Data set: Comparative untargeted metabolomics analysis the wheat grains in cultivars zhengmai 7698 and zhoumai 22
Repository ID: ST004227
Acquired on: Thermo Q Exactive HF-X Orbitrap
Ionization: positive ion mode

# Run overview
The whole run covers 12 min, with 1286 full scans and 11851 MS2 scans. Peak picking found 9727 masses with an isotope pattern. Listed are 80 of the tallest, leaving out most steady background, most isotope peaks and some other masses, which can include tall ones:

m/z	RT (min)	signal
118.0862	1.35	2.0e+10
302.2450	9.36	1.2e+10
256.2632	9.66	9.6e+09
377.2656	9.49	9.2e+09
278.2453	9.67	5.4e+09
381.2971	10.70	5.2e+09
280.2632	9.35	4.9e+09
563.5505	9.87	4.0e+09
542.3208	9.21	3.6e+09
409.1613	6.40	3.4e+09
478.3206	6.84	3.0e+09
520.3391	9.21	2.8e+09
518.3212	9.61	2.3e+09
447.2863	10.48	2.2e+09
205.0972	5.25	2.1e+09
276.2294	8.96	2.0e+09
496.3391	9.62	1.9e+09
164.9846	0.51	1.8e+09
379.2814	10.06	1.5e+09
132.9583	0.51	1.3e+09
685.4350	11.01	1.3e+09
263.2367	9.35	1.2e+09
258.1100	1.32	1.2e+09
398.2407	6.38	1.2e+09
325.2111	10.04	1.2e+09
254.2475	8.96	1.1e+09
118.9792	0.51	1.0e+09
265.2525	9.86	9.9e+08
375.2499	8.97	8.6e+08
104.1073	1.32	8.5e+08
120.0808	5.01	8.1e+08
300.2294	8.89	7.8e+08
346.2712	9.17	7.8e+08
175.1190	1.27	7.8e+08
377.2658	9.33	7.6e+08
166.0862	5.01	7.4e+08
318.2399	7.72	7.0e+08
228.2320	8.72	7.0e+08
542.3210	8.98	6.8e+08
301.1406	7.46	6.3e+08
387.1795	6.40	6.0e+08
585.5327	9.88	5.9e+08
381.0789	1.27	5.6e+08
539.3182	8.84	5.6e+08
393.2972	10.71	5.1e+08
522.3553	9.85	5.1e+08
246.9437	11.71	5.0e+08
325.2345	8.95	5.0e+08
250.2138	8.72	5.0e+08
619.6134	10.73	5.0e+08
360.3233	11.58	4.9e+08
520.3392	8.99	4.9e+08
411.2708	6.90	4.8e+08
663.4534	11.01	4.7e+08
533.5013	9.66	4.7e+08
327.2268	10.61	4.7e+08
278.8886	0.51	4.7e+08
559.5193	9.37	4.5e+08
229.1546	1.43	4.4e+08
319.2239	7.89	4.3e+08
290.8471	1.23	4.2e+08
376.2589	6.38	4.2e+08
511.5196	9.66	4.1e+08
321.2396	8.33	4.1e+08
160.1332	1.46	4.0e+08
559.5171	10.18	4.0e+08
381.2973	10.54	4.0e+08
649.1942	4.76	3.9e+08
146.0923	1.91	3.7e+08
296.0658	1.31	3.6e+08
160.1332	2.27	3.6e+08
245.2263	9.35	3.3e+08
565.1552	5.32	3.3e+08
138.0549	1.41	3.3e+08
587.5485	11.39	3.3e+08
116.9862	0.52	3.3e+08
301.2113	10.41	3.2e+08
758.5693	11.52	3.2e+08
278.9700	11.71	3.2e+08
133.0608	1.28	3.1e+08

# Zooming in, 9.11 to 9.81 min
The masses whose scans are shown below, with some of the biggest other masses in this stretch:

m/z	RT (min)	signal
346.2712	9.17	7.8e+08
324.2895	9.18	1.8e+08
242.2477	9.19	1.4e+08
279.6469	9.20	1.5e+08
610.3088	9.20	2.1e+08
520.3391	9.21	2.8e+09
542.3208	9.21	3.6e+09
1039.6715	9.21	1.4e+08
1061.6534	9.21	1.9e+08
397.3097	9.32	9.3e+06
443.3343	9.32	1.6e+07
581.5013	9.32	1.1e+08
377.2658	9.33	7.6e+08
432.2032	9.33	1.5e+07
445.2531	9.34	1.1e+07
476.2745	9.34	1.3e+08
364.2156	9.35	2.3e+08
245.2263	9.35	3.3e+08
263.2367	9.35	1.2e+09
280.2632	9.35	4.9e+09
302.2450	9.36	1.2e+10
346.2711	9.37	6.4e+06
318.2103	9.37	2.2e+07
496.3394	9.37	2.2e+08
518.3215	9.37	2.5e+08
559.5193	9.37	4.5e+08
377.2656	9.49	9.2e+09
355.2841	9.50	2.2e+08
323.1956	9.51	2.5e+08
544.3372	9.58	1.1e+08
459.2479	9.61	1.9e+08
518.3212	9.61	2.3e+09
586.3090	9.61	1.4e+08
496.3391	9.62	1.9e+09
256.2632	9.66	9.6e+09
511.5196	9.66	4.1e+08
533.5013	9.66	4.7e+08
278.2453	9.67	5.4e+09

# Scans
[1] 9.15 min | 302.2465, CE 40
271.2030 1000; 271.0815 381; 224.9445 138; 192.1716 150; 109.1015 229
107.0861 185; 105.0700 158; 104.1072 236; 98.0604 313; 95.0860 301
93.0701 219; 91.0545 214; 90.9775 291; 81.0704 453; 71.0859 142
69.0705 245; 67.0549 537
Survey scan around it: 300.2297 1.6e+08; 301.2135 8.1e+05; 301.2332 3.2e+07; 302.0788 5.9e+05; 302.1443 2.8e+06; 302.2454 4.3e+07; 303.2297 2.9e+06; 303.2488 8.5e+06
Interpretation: Tentatively the lipid FA 18:2 amide (C18H33NO, [M+Na]+). Another ion of the same compound would help confirm this. Estimated probability 0.53.
Peaks:
m/z 67.0549 C5H7+
m/z 69.0705 C5H9+
m/z 71.0859 C5H11+
m/z 81.0704 C6H9+
m/z 91.0545 C7H7+
m/z 93.0701 C7H9+
m/z 95.0860 C7H11+
m/z 98.0604 C5H8NO+
m/z 104.1072 C5H14NO+
m/z 105.0700 C8H9+
m/z 107.0861 C8H11+
m/z 109.1015 C8H13+
m/z 271.2030 C17H28NaO+

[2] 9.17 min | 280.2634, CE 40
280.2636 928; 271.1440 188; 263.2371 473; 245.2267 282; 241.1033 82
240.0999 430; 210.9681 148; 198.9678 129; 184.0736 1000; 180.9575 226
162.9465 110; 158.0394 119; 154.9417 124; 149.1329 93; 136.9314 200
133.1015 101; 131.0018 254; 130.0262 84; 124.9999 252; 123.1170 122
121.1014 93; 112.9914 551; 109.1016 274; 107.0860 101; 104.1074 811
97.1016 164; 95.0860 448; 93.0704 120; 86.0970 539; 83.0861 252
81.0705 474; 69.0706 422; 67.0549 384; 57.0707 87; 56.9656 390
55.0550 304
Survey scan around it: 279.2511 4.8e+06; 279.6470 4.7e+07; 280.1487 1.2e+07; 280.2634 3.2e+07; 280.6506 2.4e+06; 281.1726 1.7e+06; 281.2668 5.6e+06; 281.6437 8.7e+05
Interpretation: Appears at about the same time as scan 1, and the two masses fit one molecule, C18H33NO, as [M+Na]+ there and [M+H]+ here. From this scan alone: Losses from the precursor: NH3 to 263.2371. Fragments with one fitting formula: 149.1329 C11H17+, 123.1170 C9H15+, 121.1014 C9H13+, 109.1016 C8H13+, 107.0860 C8H11+, 104.1074 C5H14NO+, 97.1016 C7H13+, 95.0860 C7H11+, 93.0704 C7H9+, 86.0970 C5H12N+, 83.0861 C6H11+, 81.0705 C6H9+, 69.0706 C5H9+, 67.0549 C5H7+, 57.0707 C4H9+, 55.0550 C4H7+. Commonly read as 104.1074 (choline), though other structures fit. Formula: undetermined. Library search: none. The spectrum may be mixed.

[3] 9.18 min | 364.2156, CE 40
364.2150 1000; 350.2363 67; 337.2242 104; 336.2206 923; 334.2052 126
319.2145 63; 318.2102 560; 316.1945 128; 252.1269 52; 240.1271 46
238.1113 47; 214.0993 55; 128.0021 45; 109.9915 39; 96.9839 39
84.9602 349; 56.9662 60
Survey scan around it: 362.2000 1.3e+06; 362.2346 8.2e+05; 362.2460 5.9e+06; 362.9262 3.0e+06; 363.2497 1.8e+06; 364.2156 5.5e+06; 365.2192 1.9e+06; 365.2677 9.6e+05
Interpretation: Reads as calcium adduct ion (CaC16H37N2O2Cl+). Estimated probability 0.59.

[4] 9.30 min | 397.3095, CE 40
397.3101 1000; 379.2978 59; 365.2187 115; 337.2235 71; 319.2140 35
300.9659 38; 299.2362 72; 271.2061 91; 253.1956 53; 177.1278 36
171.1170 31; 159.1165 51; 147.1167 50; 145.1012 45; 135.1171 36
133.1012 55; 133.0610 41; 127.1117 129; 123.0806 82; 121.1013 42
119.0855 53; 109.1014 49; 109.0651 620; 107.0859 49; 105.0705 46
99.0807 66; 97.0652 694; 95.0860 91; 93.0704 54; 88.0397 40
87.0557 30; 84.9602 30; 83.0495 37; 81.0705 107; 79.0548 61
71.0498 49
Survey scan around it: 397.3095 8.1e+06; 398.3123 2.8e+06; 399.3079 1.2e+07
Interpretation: C27H41O2+; most likely C27H40O2 as [M+H]+. No structure assigned. Estimated probability 0.87. Class: Steroids and steroid derivatives.
Peaks:
m/z 71.0498 C4H7O+
m/z 79.0548 C6H7+
m/z 81.0705 C6H9+
m/z 83.0495 C5H7O+
m/z 93.0704 C7H9+
m/z 95.0860 C7H11+
m/z 97.0652 C6H9O+
m/z 99.0807 C6H11O+
m/z 105.0705 C8H9+
m/z 107.0859 C8H11+
m/z 109.0651 C7H9O+
m/z 109.1014 C8H13+
m/z 119.0855 C9H11+
m/z 121.1013 C9H13+
m/z 123.0806 C8H11O+
m/z 127.1117 C8H15O+
m/z 133.1012 C10H13+
m/z 135.1171 C10H15+
m/z 145.1012 C11H13+
m/z 147.1167 C11H15+
m/z 159.1165 C12H15+
m/z 171.1170 C13H15+
m/z 177.1278 C12H17O+
m/z 253.1956 C19H25+
m/z 271.2061 C19H27O+
m/z 397.3101 C27H41O2+ (precursor)
Candidates for C27H40O2 [M+H]+, with the chance of each:
CC(C)C(=O)C=CC(C)C1CCC2C3CCC4=CC(=O)CCC4(C)C3CCC12C (in silico), p=10%
C=CC(C)CC(=O)C(C)C1CCC2C3CCC4=CC(=O)CCC4(C)C3CCC12C, p=5%
C=C1CCC(O)CC1=CC=C1CCCC2(C)C1CCC2C(C)C=CC(=O)C(C)C, p=5%
not listed, p=80%

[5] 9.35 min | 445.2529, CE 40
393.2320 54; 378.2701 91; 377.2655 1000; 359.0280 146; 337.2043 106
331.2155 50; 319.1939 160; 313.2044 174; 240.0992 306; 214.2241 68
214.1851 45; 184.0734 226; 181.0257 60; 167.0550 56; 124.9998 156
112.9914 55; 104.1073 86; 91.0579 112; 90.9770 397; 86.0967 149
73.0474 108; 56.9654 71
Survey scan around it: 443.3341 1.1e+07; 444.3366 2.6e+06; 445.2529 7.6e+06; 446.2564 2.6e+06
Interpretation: Fragments with one fitting formula: 104.1073 C5H14NO+, 86.0967 C5H12N+. Formula: undetermined. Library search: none.

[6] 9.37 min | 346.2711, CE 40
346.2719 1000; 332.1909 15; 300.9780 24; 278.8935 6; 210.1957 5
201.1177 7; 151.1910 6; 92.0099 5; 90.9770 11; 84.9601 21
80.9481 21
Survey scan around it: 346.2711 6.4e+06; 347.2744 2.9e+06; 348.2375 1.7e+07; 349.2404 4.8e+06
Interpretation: Ion formula probably C20H37NNaO2+. Another ion of the same compound would help confirm this.

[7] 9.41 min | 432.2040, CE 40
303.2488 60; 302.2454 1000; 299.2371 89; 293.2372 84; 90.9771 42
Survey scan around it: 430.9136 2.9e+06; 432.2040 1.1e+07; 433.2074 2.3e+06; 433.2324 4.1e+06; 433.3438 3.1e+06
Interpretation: Candidate ion formulas, none certain: C18H37NNaO5P2+, score 0.12. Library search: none.

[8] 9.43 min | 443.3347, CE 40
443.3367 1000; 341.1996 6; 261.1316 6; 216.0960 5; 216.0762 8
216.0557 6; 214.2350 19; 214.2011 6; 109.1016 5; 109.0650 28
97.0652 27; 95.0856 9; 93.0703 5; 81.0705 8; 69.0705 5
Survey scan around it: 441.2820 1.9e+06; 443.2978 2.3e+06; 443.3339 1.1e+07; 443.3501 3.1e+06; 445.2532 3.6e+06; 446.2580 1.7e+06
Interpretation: Fragments with one fitting formula: 109.1016 C8H13+, 109.0650 C7H9O+, 97.0652 C6H9O+, 95.0856 C7H11+, 93.0703 C7H9+, 81.0705 C6H9+, 69.0705 C5H9+. Formula: undetermined. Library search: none.

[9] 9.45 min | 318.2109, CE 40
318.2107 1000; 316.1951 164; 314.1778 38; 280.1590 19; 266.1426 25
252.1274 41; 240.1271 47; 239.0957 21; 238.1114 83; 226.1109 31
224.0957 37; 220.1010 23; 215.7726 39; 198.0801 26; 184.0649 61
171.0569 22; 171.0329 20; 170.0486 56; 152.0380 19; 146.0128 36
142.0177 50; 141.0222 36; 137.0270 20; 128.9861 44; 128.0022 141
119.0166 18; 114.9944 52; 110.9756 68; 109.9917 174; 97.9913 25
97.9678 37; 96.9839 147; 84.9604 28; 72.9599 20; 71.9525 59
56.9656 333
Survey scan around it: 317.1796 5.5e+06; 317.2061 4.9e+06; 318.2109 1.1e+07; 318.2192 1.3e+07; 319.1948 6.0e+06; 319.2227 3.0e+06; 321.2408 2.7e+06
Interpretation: Reads as calcium adduct ion (CaC18H32NO+). Estimated probability 0.88. The spectrum may be mixed.

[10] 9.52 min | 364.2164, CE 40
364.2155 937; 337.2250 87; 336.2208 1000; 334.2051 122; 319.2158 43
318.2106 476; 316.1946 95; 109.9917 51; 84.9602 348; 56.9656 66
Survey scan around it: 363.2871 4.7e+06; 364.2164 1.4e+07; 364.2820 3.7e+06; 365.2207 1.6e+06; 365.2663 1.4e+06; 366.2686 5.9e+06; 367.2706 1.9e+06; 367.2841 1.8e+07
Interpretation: Reads as calcium adduct ion (CaC16H37N2O2Cl+). Estimated probability 0.59.

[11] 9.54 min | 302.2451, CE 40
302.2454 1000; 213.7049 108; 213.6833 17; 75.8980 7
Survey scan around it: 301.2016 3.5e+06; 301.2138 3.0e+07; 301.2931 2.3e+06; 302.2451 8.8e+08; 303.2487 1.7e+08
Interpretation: Ion formula C18H33NNaO+; adduct and structure open. Another ion of the same compound would help confirm this.

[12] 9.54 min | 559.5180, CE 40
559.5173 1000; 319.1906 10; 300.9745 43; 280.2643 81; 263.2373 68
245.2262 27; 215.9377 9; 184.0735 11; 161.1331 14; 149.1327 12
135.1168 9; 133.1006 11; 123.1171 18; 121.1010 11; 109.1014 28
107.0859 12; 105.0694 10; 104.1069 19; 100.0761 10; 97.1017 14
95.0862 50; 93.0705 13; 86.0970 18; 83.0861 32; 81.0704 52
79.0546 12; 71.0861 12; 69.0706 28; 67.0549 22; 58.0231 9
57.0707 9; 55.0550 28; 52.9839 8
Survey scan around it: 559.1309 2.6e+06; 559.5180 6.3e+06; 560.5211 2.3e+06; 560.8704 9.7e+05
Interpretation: This mass peaks at the same time as that of scan 1, and the two masses fit one molecule, C18H33NO, as [M+Na]+ there and [2M+H]+ here. Without that clue: The ion at 280.2643 would be the monomer if this is a proton-bound dimer. Fragments with one fitting formula: 161.1331 C12H17+, 149.1327 C11H17+, 135.1168 C10H15+, 123.1171 C9H15+, 121.1010 C9H13+, 109.1014 C8H13+, 107.0859 C8H11+, 104.1069 C5H14NO+, 100.0761 C5H10NO+, 97.1017 C7H13+, 95.0862 C7H11+, 93.0705 C7H9+, 86.0970 C5H12N+, 83.0861 C6H11+, 81.0704 C6H9+, 79.0546 C6H7+, 71.0861 C5H11+, 69.0706 C5H9+, 67.0549 C5H7+, 55.0550 C4H7+. Commonly read as 104.1069 (choline), though other structures fit. Candidate ion formulas, none certain: C36H67N2O2+, score 0.29. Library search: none.

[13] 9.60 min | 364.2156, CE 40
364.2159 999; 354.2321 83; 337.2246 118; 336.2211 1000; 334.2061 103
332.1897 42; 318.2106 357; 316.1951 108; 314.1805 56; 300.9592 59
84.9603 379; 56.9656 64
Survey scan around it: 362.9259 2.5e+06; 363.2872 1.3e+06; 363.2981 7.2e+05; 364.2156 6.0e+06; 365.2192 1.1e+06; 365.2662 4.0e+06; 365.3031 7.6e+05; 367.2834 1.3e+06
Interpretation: Reads as calcium adduct ion (CaC16H37N2O2Cl+). Estimated probability 0.59.

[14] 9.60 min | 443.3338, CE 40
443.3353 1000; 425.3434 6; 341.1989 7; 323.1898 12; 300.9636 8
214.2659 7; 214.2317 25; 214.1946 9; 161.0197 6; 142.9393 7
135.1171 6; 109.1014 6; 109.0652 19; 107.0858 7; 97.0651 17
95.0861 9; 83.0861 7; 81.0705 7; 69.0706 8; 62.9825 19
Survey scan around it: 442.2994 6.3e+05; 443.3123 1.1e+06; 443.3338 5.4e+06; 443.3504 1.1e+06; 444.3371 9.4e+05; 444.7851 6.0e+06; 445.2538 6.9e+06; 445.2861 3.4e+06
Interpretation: Fragments with one fitting formula: 135.1171 C10H15+, 109.1014 C8H13+, 109.0652 C7H9O+, 107.0858 C8H11+, 97.0651 C6H9O+, 95.0861 C7H11+, 83.0861 C6H11+, 81.0705 C6H9+, 69.0706 C5H9+. Formula: undetermined. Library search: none.

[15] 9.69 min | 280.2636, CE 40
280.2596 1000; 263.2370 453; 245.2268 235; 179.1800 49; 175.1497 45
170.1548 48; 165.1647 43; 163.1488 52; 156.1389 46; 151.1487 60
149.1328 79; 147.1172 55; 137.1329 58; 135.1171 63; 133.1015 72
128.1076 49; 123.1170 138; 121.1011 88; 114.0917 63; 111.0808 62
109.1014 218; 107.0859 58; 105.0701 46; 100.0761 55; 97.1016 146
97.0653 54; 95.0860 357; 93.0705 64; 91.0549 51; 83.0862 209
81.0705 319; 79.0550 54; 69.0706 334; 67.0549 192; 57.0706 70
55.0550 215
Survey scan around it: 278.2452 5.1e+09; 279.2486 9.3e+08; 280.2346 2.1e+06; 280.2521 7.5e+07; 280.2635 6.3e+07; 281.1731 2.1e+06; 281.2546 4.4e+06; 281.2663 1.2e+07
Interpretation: This mass peaks at the same time as that of scan 1, and together they fit one molecule, C18H33NO, as [M+Na]+ there and [M+H]+ here. Without that clue: Losses from the precursor: NH3 to 263.2370, H2O + NH3 to 245.2268. Candidate ion formulas, none certain: C18H34NO+, score 0.94. Top candidate: [M+H]+ of C18H33NO. Under C18H34NO+: fragment formulas: 263.2370 C18H31O+, 245.2268 C18H29+, 179.1800 C13H23+, 170.1548 C10H20NO+, 165.1647 C12H21+, 163.1488 C12H19+, 156.1389 C9H18NO+, 151.1487 C11H19+, 149.1328 C11H17+, 147.1172 C11H15+, 137.1329 C10H17+, 135.1171 C10H15+, 133.1015 C10H13+, 128.1076 C7H14NO+, 123.1170 C9H15+, 121.1011 C9H13+, 114.0917 C6H12NO+, 111.0808 C7H11O+, 109.1014 C8H13+, 107.0859 C8H11+, 105.0701 C8H9+, 100.0761 C5H10NO+, 97.1016 C7H13+, 97.0653 C6H9O+, 95.0860 C7H11+, 93.0705 C7H9+, 91.0549 C7H7+, 83.0862 C6H11+, 81.0705 C6H9+, 79.0550 C6H7+, 69.0706 C5H9+, 67.0549 C5H7+, 57.0706 C4H9+, 55.0550 C4H7+. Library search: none. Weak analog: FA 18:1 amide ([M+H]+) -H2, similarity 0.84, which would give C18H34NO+. The spectrum may be mixed.

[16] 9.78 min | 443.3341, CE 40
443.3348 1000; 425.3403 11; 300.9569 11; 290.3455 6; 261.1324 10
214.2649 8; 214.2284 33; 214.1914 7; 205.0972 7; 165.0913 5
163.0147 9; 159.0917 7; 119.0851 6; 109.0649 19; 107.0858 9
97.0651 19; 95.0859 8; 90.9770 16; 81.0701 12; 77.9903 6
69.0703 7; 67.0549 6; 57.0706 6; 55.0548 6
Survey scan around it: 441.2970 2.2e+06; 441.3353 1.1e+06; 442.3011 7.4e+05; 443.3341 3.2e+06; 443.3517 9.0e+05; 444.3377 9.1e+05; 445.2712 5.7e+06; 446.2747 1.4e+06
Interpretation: Fragments with one fitting formula: 159.0917 C10H11N2+, 109.0649 C7H9O+, 107.0858 C8H11+, 97.0651 C6H9O+, 95.0859 C7H11+, 81.0701 C6H9+, 69.0703 C5H9+, 67.0549 C5H7+, 57.0706 C4H9+, 55.0548 C4H7+. Commonly read as 159.0917 (tryptophan immonium), though other structures fit. Formula: undetermined. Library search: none.

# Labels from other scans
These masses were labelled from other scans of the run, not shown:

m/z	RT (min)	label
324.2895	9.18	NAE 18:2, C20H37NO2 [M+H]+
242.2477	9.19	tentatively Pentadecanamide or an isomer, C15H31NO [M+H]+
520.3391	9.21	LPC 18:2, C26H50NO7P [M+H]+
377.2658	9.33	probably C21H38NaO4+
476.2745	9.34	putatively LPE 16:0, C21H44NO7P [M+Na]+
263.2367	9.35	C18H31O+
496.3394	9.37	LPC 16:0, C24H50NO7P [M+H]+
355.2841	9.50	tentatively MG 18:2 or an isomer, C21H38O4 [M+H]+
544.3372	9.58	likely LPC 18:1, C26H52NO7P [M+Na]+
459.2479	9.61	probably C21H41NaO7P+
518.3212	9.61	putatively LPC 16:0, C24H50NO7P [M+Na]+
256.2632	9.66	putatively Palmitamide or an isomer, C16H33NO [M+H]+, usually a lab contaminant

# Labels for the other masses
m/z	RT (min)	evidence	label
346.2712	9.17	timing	probably [M+Na]+ of the molecule that gives 324.2895 (NAE 18:2)
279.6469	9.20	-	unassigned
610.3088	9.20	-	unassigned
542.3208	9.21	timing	probably [M+Na]+ of the molecule that gives 520.3391 (LPC 18:2)
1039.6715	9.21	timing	probably [2M+H]+ of the molecule that gives 520.3391 (LPC 18:2)
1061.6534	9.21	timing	probably [2M+Na]+ of the molecule that gives 520.3391 (LPC 18:2)
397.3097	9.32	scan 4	probably C27H40O2 [M+H]+
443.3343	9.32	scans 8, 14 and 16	unassigned
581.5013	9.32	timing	probably [2M+Na]+ of the molecule that gives 302.2450 (tentatively FA 18:2 amide)
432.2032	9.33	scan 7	unassigned
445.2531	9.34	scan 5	unassigned
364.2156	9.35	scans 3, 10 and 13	probably a calcium adduct ion
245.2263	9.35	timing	probably [M+H-H2O]+ of the molecule that gives 263.2367 (C18H30O)
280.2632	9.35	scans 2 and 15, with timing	probably [M+H]+ of the molecule that gives 302.2450 (tentatively FA 18:2 amide)
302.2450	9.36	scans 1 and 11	tentatively FA 18:2 amide, C18H33NO [M+Na]+
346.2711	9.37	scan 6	tentatively C20H37NNaO2+
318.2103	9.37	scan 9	probably a calcium adduct ion
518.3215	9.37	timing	probably [M+Na]+ of the molecule that gives 496.3394 (LPC 16:0)
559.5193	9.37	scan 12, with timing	probably [2M+H]+ of the molecule that gives 302.2450 (tentatively FA 18:2 amide)
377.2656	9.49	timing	probably [M+Na]+ of the molecule that gives 355.2841 (tentatively MG 18:2 or an isomer)
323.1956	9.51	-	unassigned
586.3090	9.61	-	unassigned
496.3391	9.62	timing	probably [M+H]+ of the molecule that gives 518.3212 (putatively LPC 16:0)
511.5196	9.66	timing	probably [2M+H]+ of the molecule that gives 256.2632 (putatively Palmitamide or an isomer), usually a lab contaminant
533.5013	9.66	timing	probably [2M+Na]+ of the molecule that gives 256.2632 (putatively Palmitamide or an isomer), usually a lab contaminant
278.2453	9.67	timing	probably [M+Na]+ of the molecule that gives 256.2632 (putatively Palmitamide or an isomer), usually a lab contaminant

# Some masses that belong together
- At 9.18 min, 2 masses probably come from one molecule, NAE 18:2 (C20H37NO2): 324.2895 [M+H]+ and 346.2712 [M+Na]+.
- At 9.21 min, 4 masses probably come from one molecule, LPC 18:2 (C26H50NO7P): 520.3391 [M+H]+, 542.3208 [M+Na]+, 1039.6715 [2M+H]+ and 1061.6534 [2M+Na]+.
- At 9.35 min, 2 masses probably come from one molecule, C18H30O: 263.2367 [M+H]+ and 245.2263 [M+H-H2O]+.
- At 9.36 min, 4 masses probably come from one molecule, tentatively FA 18:2 amide (C18H33NO): 302.2450 [M+Na]+, 280.2632 [M+H]+, 559.5193 [2M+H]+ and 581.5013 [2M+Na]+.
- At 9.37 min, 2 masses probably come from one molecule, LPC 16:0 (C24H50NO7P): 496.3394 [M+H]+ and 518.3215 [M+Na]+.
- At 9.50 min, 2 masses probably come from one molecule, tentatively MG 18:2 or an isomer (C21H38O4): 355.2841 [M+H]+ and 377.2656 [M+Na]+.
- At 9.61 min, 2 masses probably come from one molecule, putatively LPC 16:0 (C24H50NO7P): 518.3212 [M+Na]+ and 496.3391 [M+H]+.
- At 9.66 min, 4 masses probably come from one molecule, putatively Palmitamide or an isomer (C16H33NO), usually a lab contaminant: 256.2632 [M+H]+, 278.2453 [M+Na]+, 511.5196 [2M+H]+ and 533.5013 [2M+Na]+.